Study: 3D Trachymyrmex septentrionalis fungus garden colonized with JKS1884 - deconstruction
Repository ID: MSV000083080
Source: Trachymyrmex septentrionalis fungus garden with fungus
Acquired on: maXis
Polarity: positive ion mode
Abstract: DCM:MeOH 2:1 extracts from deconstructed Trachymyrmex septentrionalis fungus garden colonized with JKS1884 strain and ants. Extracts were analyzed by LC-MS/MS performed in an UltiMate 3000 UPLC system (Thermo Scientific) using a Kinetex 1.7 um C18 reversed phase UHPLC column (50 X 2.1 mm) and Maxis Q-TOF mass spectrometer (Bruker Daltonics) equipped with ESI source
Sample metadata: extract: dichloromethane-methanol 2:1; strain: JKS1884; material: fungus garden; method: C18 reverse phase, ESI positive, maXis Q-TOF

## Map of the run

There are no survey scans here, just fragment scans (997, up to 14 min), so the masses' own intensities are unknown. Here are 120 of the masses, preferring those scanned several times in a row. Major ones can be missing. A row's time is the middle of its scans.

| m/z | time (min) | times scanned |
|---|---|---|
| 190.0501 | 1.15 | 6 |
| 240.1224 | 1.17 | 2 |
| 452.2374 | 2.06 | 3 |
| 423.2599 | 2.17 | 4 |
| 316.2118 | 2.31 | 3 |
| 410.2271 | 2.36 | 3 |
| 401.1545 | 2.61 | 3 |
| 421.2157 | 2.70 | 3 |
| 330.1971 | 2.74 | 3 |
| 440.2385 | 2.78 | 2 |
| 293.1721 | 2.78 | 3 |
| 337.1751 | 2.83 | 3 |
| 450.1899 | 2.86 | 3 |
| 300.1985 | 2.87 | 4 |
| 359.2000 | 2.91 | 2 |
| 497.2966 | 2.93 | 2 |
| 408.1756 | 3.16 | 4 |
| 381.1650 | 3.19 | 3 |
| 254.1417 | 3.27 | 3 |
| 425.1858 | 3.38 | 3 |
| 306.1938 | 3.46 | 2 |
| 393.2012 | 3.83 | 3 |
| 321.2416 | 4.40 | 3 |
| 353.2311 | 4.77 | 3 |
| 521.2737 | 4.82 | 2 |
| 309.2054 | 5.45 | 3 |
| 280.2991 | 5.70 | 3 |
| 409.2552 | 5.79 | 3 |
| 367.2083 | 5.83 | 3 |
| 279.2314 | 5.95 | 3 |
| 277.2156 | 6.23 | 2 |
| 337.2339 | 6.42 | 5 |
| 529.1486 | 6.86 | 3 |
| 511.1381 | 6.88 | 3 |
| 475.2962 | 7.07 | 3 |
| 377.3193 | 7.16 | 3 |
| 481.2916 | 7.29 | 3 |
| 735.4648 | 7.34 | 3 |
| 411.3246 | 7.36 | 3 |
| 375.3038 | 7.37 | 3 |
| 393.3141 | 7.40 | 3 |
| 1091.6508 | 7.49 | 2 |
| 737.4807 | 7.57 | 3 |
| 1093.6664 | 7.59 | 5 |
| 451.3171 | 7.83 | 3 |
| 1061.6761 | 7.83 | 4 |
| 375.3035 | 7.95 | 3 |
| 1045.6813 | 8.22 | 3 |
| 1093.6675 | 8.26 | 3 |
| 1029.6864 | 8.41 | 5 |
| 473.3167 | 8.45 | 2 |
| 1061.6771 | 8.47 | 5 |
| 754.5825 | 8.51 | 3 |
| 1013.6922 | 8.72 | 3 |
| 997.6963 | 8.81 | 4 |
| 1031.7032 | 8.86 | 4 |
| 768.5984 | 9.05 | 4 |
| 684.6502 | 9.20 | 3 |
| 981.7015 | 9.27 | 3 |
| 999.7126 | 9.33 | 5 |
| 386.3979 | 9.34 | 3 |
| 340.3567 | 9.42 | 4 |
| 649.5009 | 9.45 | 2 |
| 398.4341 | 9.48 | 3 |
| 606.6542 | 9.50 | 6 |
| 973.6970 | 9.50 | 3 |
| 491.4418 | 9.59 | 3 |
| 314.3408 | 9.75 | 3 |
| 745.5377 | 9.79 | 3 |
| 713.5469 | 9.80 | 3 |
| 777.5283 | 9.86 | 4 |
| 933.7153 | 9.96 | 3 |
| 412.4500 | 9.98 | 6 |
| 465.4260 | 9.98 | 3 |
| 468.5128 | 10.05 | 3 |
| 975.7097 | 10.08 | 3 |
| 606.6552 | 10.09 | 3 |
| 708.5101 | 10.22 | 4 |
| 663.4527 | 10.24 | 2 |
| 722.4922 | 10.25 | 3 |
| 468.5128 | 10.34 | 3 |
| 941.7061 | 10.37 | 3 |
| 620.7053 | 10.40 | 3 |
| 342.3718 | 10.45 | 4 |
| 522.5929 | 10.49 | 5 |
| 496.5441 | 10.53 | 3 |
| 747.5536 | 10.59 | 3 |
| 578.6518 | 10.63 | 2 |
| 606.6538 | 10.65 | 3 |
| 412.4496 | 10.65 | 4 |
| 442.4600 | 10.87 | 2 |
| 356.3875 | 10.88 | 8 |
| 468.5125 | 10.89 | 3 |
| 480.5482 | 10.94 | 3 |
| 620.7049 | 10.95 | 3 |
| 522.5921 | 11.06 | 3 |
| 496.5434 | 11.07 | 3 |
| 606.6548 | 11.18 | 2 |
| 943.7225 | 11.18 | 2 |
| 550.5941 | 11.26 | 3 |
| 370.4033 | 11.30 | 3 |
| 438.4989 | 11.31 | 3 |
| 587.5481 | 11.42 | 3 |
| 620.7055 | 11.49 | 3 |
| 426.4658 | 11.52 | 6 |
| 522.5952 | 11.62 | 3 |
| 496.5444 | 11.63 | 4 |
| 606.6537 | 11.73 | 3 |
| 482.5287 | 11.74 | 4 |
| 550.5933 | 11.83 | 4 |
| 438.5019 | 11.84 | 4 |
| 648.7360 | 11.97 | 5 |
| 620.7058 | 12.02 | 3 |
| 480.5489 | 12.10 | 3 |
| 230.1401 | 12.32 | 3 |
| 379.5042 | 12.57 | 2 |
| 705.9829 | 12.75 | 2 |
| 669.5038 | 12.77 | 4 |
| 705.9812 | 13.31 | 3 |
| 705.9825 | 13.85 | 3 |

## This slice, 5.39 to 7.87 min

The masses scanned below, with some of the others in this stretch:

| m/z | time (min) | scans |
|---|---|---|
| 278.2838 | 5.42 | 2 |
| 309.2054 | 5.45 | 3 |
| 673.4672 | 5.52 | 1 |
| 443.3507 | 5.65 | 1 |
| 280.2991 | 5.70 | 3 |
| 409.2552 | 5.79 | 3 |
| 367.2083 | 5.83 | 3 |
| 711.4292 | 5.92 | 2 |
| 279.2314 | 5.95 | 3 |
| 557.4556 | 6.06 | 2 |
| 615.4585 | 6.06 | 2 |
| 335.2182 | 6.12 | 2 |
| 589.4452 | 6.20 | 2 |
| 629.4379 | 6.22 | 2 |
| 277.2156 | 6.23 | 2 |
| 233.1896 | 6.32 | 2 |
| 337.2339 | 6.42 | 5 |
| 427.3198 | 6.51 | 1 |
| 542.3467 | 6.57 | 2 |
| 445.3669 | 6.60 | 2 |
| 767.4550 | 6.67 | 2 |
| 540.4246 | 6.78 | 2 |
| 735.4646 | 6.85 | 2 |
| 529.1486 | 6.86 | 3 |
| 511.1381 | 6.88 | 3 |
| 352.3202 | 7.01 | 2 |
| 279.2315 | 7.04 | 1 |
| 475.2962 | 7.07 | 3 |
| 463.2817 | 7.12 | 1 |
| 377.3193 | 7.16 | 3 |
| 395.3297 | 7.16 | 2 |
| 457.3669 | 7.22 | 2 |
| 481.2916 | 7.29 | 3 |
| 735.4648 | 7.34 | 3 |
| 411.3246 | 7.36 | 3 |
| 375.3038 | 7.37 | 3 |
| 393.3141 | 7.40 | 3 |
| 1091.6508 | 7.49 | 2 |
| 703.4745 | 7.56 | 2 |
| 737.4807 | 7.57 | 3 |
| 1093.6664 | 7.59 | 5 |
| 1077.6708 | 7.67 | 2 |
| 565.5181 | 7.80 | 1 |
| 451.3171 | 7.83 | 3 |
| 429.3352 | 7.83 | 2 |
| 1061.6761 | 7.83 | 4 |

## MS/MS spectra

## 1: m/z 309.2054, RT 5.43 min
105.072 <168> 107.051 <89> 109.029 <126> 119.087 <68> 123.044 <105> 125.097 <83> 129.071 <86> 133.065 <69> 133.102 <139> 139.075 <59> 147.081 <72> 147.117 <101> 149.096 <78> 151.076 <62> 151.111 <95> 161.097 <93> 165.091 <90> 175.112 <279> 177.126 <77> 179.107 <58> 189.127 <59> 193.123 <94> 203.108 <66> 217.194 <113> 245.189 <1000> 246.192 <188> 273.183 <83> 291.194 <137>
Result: The ion is C18H29O4+.
Fragment ions:
  109.029 C6H5O2+
  119.087 C9H11+
  123.044 C7H7O2+
  125.097 C8H13O+
  133.065 C9H9O+
  133.102 C10H13+
  139.075 C8H11O2+
  147.081 C10H11O+
  147.117 C11H15+
  149.096 C10H13O+
  151.076 C9H11O2+
  161.097 C11H13O+
  165.091 C10H13O2+
  175.112 C12H15O+
  179.107 C11H15O2+
  189.127 C13H17O+
  193.123 C12H17O2+
  245.189 C17H25O+

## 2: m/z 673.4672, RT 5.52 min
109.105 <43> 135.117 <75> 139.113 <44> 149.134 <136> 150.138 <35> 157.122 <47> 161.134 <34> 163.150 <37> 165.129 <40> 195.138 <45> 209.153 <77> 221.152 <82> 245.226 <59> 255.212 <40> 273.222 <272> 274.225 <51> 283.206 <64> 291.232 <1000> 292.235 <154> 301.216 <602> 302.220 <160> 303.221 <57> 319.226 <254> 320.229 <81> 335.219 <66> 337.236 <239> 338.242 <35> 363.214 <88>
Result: The ion is C40H65O8+.
Fragment ions:
  135.117 C10H15+
  139.113 C9H15O+
  157.122 C9H17O2+
  195.138 C12H19O2+
  209.153 C13H21O2+
  245.226 C18H29+
  273.222 C19H29O+
  283.206 C20H27O+
  291.232 C19H31O2+
  301.216 C20H29O2+
  319.226 C20H31O3+

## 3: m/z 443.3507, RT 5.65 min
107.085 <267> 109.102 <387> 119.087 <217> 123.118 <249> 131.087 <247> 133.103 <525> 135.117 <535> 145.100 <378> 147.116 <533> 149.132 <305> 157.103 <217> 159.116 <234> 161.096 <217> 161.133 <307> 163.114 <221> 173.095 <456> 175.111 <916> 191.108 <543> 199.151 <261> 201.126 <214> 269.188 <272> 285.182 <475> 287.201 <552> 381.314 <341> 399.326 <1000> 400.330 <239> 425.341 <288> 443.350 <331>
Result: The ion is C29H47O3+.
Fragment ions:
  107.085 C8H11+
  109.102 C8H13+
  123.118 C9H15+
  135.117 C10H15+
  147.116 C11H15+
  149.132 C11H17+
  159.116 C12H15+
  161.096 C11H13O+
  161.133 C12H17+
  173.095 C12H13O+
  287.201 C19H27O2+
  381.314 C27H41O+
  399.326 C27H43O2+
  425.341 C29H45O2+
  443.350 C29H47O3+ (precursor)

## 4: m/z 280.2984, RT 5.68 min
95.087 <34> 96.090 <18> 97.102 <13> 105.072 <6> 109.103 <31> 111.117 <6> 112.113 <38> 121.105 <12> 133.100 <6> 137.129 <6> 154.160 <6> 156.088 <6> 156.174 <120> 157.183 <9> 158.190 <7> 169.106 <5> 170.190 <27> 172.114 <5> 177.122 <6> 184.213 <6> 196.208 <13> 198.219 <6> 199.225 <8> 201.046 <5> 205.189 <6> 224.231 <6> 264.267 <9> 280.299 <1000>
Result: The ion is C19H38N+.
Fragment ions:
  97.102 C7H13+
  111.117 C8H15+
  154.160 C10H20N+
  156.174 C10H22N+
  158.190 C10H24N+
  170.190 C11H24N+
  280.299 C19H38N+ (precursor)

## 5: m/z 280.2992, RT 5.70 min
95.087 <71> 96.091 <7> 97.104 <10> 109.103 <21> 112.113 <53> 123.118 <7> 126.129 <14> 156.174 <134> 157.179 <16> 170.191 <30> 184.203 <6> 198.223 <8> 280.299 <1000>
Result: The ion is C19H38N+.
Fragment ions:
  112.113 C7H14N+
  123.118 C9H15+
  156.174 C10H22N+
  170.191 C11H24N+
  280.299 C19H38N+ (precursor)

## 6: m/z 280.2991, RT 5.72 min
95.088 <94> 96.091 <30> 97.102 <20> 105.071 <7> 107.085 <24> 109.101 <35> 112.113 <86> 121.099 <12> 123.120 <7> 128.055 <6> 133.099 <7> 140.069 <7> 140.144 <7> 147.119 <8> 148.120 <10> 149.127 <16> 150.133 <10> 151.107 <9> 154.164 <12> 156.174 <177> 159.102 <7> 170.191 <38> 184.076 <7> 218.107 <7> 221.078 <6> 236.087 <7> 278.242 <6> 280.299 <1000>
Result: The ion is C19H38N+.
Fragment ions:
  97.102 C7H13+
  107.085 C8H11+
  109.101 C8H13+
  112.113 C7H14N+
  156.174 C10H22N+
  170.191 C11H24N+

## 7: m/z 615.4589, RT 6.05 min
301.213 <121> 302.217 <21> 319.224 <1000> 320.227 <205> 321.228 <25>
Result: The ion is C36H64NaO6+.
Fragment ions:
  301.213 C18H30NaO2+
  319.224 C18H32NaO3+

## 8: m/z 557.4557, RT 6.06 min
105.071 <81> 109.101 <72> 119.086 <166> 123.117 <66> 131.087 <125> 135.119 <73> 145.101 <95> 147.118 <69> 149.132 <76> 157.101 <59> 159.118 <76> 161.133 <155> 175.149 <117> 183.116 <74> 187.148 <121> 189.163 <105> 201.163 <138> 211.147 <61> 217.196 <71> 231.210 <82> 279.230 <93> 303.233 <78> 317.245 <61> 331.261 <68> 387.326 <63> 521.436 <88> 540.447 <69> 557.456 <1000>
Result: The ion is C36H61O4+.
Fragment ions:
  105.071 C8H9+
  109.101 C8H13+
  119.086 C9H11+
  123.117 C9H15+
  145.101 C11H13+
  157.101 C12H13+
  161.133 C12H17+
  175.149 C13H19+
  183.116 C14H15+
  187.148 C14H19+
  201.163 C15H21+
  217.196 C16H25+
  231.210 C17H27+
  303.233 C20H31O2+
  387.326 C26H43O2+
  521.436 C36H57O2+
  557.456 C36H61O4+ (precursor)

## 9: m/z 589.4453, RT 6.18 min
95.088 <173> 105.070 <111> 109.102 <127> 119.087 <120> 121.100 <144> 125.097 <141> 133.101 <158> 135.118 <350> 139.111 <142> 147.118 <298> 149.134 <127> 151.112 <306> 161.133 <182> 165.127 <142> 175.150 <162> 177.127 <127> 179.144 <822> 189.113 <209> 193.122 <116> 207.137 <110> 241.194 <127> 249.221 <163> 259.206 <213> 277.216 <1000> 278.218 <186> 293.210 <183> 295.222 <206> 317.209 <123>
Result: The ion is C36H61O6+.
Fragment ions:
  105.070 C8H9+
  109.102 C8H13+
  125.097 C8H13O+
  133.101 C10H13+
  135.118 C10H15+
  139.111 C9H15O+
  147.118 C11H15+
  151.112 C10H15O+
  161.133 C12H17+
  165.127 C11H17O+
  177.127 C12H17O+
  179.144 C12H19O+
  189.113 C9H17O4+
  193.122 C12H17O2+
  207.137 C13H19O2+
  249.221 C17H29O+
  259.206 C18H27O+
  277.216 C18H29O2+

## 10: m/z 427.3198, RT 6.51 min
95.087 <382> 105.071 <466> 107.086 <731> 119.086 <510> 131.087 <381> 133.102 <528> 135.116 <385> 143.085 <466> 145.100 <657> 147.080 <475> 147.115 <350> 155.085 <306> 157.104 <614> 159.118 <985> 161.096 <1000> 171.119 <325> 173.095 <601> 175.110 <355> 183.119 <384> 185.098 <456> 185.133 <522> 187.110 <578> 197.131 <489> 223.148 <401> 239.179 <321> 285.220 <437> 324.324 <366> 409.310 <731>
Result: The ion is C28H43O3+.
Fragment ions:
  105.071 C8H9+
  107.086 C8H11+
  119.086 C9H11+
  133.102 C10H13+
  143.085 C11H11+
  145.100 C11H13+
  147.080 C10H11O+
  155.085 C12H11+
  159.118 C12H15+
  161.096 C11H13O+
  185.133 C14H17+
  223.148 C17H19+
  239.179 C18H23+
  409.310 C28H41O2+

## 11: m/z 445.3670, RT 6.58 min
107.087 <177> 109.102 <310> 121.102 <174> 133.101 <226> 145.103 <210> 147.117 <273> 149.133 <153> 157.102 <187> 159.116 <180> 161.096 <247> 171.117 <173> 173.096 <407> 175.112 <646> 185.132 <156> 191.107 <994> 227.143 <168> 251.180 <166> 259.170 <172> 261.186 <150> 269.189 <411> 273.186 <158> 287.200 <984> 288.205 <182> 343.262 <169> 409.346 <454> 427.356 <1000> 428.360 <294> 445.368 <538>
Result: The ion is C29H49O3+.
Fragment ions:
  109.102 C8H13+
  133.101 C10H13+
  147.117 C11H15+
  149.133 C11H17+
  157.102 C12H13+
  161.096 C11H13O+
  171.117 C13H15+
  173.096 C12H13O+
  175.112 C12H15O+
  185.132 C14H17+
  191.107 C12H15O2+
  227.143 C16H19O+
  259.170 C17H23O2+
  261.186 C17H25O2+
  273.186 C18H25O2+
  287.200 C19H27O2+
  343.262 C23H35O2+
  409.346 C29H45O+
  427.356 C29H47O2+
  445.368 C29H49O3+ (precursor)

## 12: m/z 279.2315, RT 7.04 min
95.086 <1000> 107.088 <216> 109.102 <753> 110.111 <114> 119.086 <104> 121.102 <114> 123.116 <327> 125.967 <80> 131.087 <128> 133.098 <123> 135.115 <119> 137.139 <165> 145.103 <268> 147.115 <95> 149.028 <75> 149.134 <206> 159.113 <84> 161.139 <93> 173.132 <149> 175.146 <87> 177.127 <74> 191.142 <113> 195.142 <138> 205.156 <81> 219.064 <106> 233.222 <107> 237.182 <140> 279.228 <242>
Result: The ion is C18H31O2+.
Fragment ions:
  95.086 C7H11+
  109.102 C8H13+
  119.086 C9H11+
  121.102 C9H13+
  123.116 C9H15+
  131.087 C10H11+
  149.134 C11H17+
  177.127 C12H17O+

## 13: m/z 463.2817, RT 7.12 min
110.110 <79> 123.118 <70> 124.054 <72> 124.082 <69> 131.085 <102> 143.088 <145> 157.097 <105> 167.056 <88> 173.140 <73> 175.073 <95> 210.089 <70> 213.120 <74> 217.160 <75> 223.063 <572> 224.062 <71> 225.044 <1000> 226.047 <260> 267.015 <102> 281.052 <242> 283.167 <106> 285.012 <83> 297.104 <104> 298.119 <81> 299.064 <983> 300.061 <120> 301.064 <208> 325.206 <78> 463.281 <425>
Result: Fragments with one fitting formula: 131.085 C10H11+, 123.118 C9H15+.

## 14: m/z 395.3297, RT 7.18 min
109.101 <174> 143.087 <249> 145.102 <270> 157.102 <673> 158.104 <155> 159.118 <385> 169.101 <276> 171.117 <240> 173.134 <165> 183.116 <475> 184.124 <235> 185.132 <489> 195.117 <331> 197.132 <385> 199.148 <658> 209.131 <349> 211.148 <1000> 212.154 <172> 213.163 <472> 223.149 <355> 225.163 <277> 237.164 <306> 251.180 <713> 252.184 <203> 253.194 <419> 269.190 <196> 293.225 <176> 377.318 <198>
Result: The ion is C28H43O+.
Fragment ions:
  109.101 C8H13+
  143.087 C11H11+
  145.102 C11H13+
  157.102 C12H13+
  159.118 C12H15+
  169.101 C13H13+
  171.117 C13H15+
  184.124 C14H16+•
  185.132 C14H17+
  195.117 C15H15+
  199.148 C15H19+
  211.148 C16H19+
  223.149 C17H19+
  225.163 C17H21+
  237.164 C18H21+
  251.180 C19H23+
  253.194 C19H25+
  269.190 C19H25O+

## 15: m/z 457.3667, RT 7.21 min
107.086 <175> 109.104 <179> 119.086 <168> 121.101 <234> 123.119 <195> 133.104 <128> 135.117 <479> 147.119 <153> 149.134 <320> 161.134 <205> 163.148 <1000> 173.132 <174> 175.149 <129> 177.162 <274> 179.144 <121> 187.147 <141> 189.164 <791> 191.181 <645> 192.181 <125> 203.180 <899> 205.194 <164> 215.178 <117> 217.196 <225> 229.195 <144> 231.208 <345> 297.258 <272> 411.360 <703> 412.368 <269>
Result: Ion C30H49O3+, likely [M+H]+ of C30H48O3; structure open.
Fragment ions:
  107.086 C8H11+
  119.086 C9H11+
  121.101 C9H13+
  135.117 C10H15+
  149.134 C11H17+
  163.148 C12H19+
  173.132 C13H17+
  175.149 C13H19+
  179.144 C12H19O+
  189.164 C14H21+
  191.181 C14H23+
  203.180 C15H23+
  217.196 C16H25+
  229.195 C17H25+
  297.258 C22H33+

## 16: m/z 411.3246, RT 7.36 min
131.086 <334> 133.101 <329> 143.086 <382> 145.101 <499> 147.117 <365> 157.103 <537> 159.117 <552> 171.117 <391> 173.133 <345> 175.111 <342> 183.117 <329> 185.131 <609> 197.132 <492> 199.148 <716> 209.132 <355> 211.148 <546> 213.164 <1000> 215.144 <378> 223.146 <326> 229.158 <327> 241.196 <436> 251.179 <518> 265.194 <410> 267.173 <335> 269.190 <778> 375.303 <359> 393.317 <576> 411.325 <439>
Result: The ion is C28H43O2+.
Fragment ions:
  131.086 C10H11+
  133.101 C10H13+
  143.086 C11H11+
  145.101 C11H13+
  147.117 C11H15+
  159.117 C12H15+
  171.117 C13H15+
  173.133 C13H17+
  183.117 C14H15+
  197.132 C15H17+
  199.148 C15H19+
  209.132 C16H17+
  211.148 C16H19+
  213.164 C16H21+
  215.144 C15H19O+
  229.158 C16H21O+
  241.196 C18H25+
  251.179 C19H23+
  265.194 C20H25+
  269.190 C19H25O+
  393.317 C28H41O+
  411.325 C28H43O2+ (precursor)

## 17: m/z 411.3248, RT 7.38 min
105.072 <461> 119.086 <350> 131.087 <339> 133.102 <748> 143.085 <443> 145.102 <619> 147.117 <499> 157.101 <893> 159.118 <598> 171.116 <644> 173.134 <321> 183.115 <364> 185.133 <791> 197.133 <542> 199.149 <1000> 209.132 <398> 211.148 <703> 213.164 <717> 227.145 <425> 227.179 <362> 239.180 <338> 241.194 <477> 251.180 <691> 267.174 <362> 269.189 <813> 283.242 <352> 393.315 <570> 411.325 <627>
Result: The ion is C28H43O2+.
Fragment ions:
  119.086 C9H11+
  131.087 C10H11+
  133.102 C10H13+
  143.085 C11H11+
  145.102 C11H13+
  147.117 C11H15+
  157.101 C12H13+
  159.118 C12H15+
  171.116 C13H15+
  173.134 C13H17+
  185.133 C14H17+
  197.133 C15H17+
  199.149 C15H19+
  209.132 C16H17+
  211.148 C16H19+
  213.164 C16H21+
  227.179 C17H23+
  239.180 C18H23+
  241.194 C18H25+
  251.180 C19H23+
  267.174 C19H23O+
  283.242 C21H31+
  393.315 C28H41O+
  411.325 C28H43O2+ (precursor)

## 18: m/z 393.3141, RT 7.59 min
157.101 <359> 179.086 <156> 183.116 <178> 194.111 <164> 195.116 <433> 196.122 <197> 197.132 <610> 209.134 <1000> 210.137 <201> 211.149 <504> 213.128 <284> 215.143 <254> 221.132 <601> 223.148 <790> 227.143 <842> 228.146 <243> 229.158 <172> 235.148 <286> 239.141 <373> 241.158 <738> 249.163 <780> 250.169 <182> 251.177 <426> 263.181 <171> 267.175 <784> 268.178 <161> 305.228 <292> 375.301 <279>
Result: Ion formula probably C28H41O+.
Fragment ions:
  157.101 C12H13+
  179.086 C14H11+
  195.116 C15H15+
  197.132 C15H17+
  209.134 C16H17+
  211.149 C16H19+
  213.128 C15H17O+
  215.143 C15H19O+
  221.132 C17H17+
  223.148 C17H19+
  227.143 C16H19O+
  235.148 C18H19+
  249.163 C19H21+
  263.181 C20H23+
  267.175 C19H23O+
  305.228 C23H29+

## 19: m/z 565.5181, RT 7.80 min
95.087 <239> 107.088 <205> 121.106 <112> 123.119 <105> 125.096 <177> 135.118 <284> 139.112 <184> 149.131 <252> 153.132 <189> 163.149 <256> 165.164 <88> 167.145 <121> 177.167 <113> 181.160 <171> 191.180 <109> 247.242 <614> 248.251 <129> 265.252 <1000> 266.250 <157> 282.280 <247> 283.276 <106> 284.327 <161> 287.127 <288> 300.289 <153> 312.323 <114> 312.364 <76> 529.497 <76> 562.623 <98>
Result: The ion is C36H69O4+.
Fragment ions:
  125.096 C8H13O+
  135.118 C10H15+
  139.112 C9H15O+
  163.149 C12H19+
  165.164 C12H21+
  181.160 C12H21O+
  191.180 C14H23+
  247.242 C18H31+
  265.252 C18H33O+
  529.497 C36H65O2+

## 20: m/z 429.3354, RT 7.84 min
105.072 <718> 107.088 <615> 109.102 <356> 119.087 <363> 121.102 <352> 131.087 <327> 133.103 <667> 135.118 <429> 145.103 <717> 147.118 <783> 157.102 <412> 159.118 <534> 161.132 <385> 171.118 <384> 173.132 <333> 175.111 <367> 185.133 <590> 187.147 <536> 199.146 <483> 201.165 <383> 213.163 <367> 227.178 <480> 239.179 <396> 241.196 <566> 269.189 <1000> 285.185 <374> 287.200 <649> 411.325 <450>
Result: The ion is C28H45O3+.
Candidates for C28H44O3 [M+H]+, with the chance of each:
  Ergosterol peroxide, CC(C)C(C)C=CC(C)C1CCC2C1(C)CCC1C23C=CC2(CC(O)CCC12C)OO3 0.12
  something else 0.88
Fragment ions:
  109.102 C8H13+
  119.087 C9H11+
  121.102 C9H13+
  135.118 C10H15+
  147.118 C11H15+
  157.102 C12H13+
  159.118 C12H15+
  161.132 C12H17+
  171.118 C13H15+
  173.132 C13H17+
  175.111 C12H15O+
  185.133 C14H17+
  213.163 C16H21+
  239.179 C18H23+
  241.196 C18H25+
  269.189 C19H25O+
  285.185 C19H25O2+
  287.200 C19H27O2+
  411.325 C28H43O2+

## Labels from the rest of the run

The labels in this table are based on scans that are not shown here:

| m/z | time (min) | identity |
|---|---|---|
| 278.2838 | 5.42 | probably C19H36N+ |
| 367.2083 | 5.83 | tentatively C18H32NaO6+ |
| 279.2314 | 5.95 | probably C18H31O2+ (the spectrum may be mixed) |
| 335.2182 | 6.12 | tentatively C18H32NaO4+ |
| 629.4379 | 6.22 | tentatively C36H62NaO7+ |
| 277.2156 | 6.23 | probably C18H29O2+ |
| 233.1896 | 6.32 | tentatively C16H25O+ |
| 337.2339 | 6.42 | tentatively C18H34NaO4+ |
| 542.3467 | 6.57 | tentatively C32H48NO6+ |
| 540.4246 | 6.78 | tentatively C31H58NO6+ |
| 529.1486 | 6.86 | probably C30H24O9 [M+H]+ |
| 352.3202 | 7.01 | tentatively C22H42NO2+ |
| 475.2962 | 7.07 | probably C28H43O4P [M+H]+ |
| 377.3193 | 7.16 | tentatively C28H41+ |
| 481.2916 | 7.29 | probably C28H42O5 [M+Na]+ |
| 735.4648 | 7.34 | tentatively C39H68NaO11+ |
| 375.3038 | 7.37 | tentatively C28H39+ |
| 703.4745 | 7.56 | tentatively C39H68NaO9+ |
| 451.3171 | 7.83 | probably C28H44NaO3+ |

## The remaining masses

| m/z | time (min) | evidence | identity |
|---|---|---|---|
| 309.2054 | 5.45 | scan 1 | C18H29O4+ |
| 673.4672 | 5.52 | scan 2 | C40H65O8+ |
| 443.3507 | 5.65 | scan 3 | C29H47O3+ |
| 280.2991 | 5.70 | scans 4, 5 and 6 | C19H38N+ |
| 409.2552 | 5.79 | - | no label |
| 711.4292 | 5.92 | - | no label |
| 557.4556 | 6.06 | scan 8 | C36H61O4+ |
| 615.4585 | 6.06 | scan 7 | C36H64NaO6+ |
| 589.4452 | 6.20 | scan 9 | C36H61O6+ |
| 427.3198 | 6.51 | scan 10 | C28H43O3+ |
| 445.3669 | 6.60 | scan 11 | C29H49O3+ |
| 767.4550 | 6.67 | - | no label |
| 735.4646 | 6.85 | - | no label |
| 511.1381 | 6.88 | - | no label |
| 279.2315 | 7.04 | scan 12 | C18H31O2+ |
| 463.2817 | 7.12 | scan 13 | no label |
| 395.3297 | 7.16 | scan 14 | C28H43O+ |
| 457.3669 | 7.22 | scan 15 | probably C30H48O3 [M+H]+ |
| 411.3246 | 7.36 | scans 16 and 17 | C28H43O2+ |
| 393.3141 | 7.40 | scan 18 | tentatively C28H41O+ |
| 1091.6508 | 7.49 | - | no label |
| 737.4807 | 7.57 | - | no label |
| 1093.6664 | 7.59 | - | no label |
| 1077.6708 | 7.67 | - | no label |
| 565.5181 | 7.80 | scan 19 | C36H69O4+ |
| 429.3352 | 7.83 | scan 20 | C28H45O3+ |
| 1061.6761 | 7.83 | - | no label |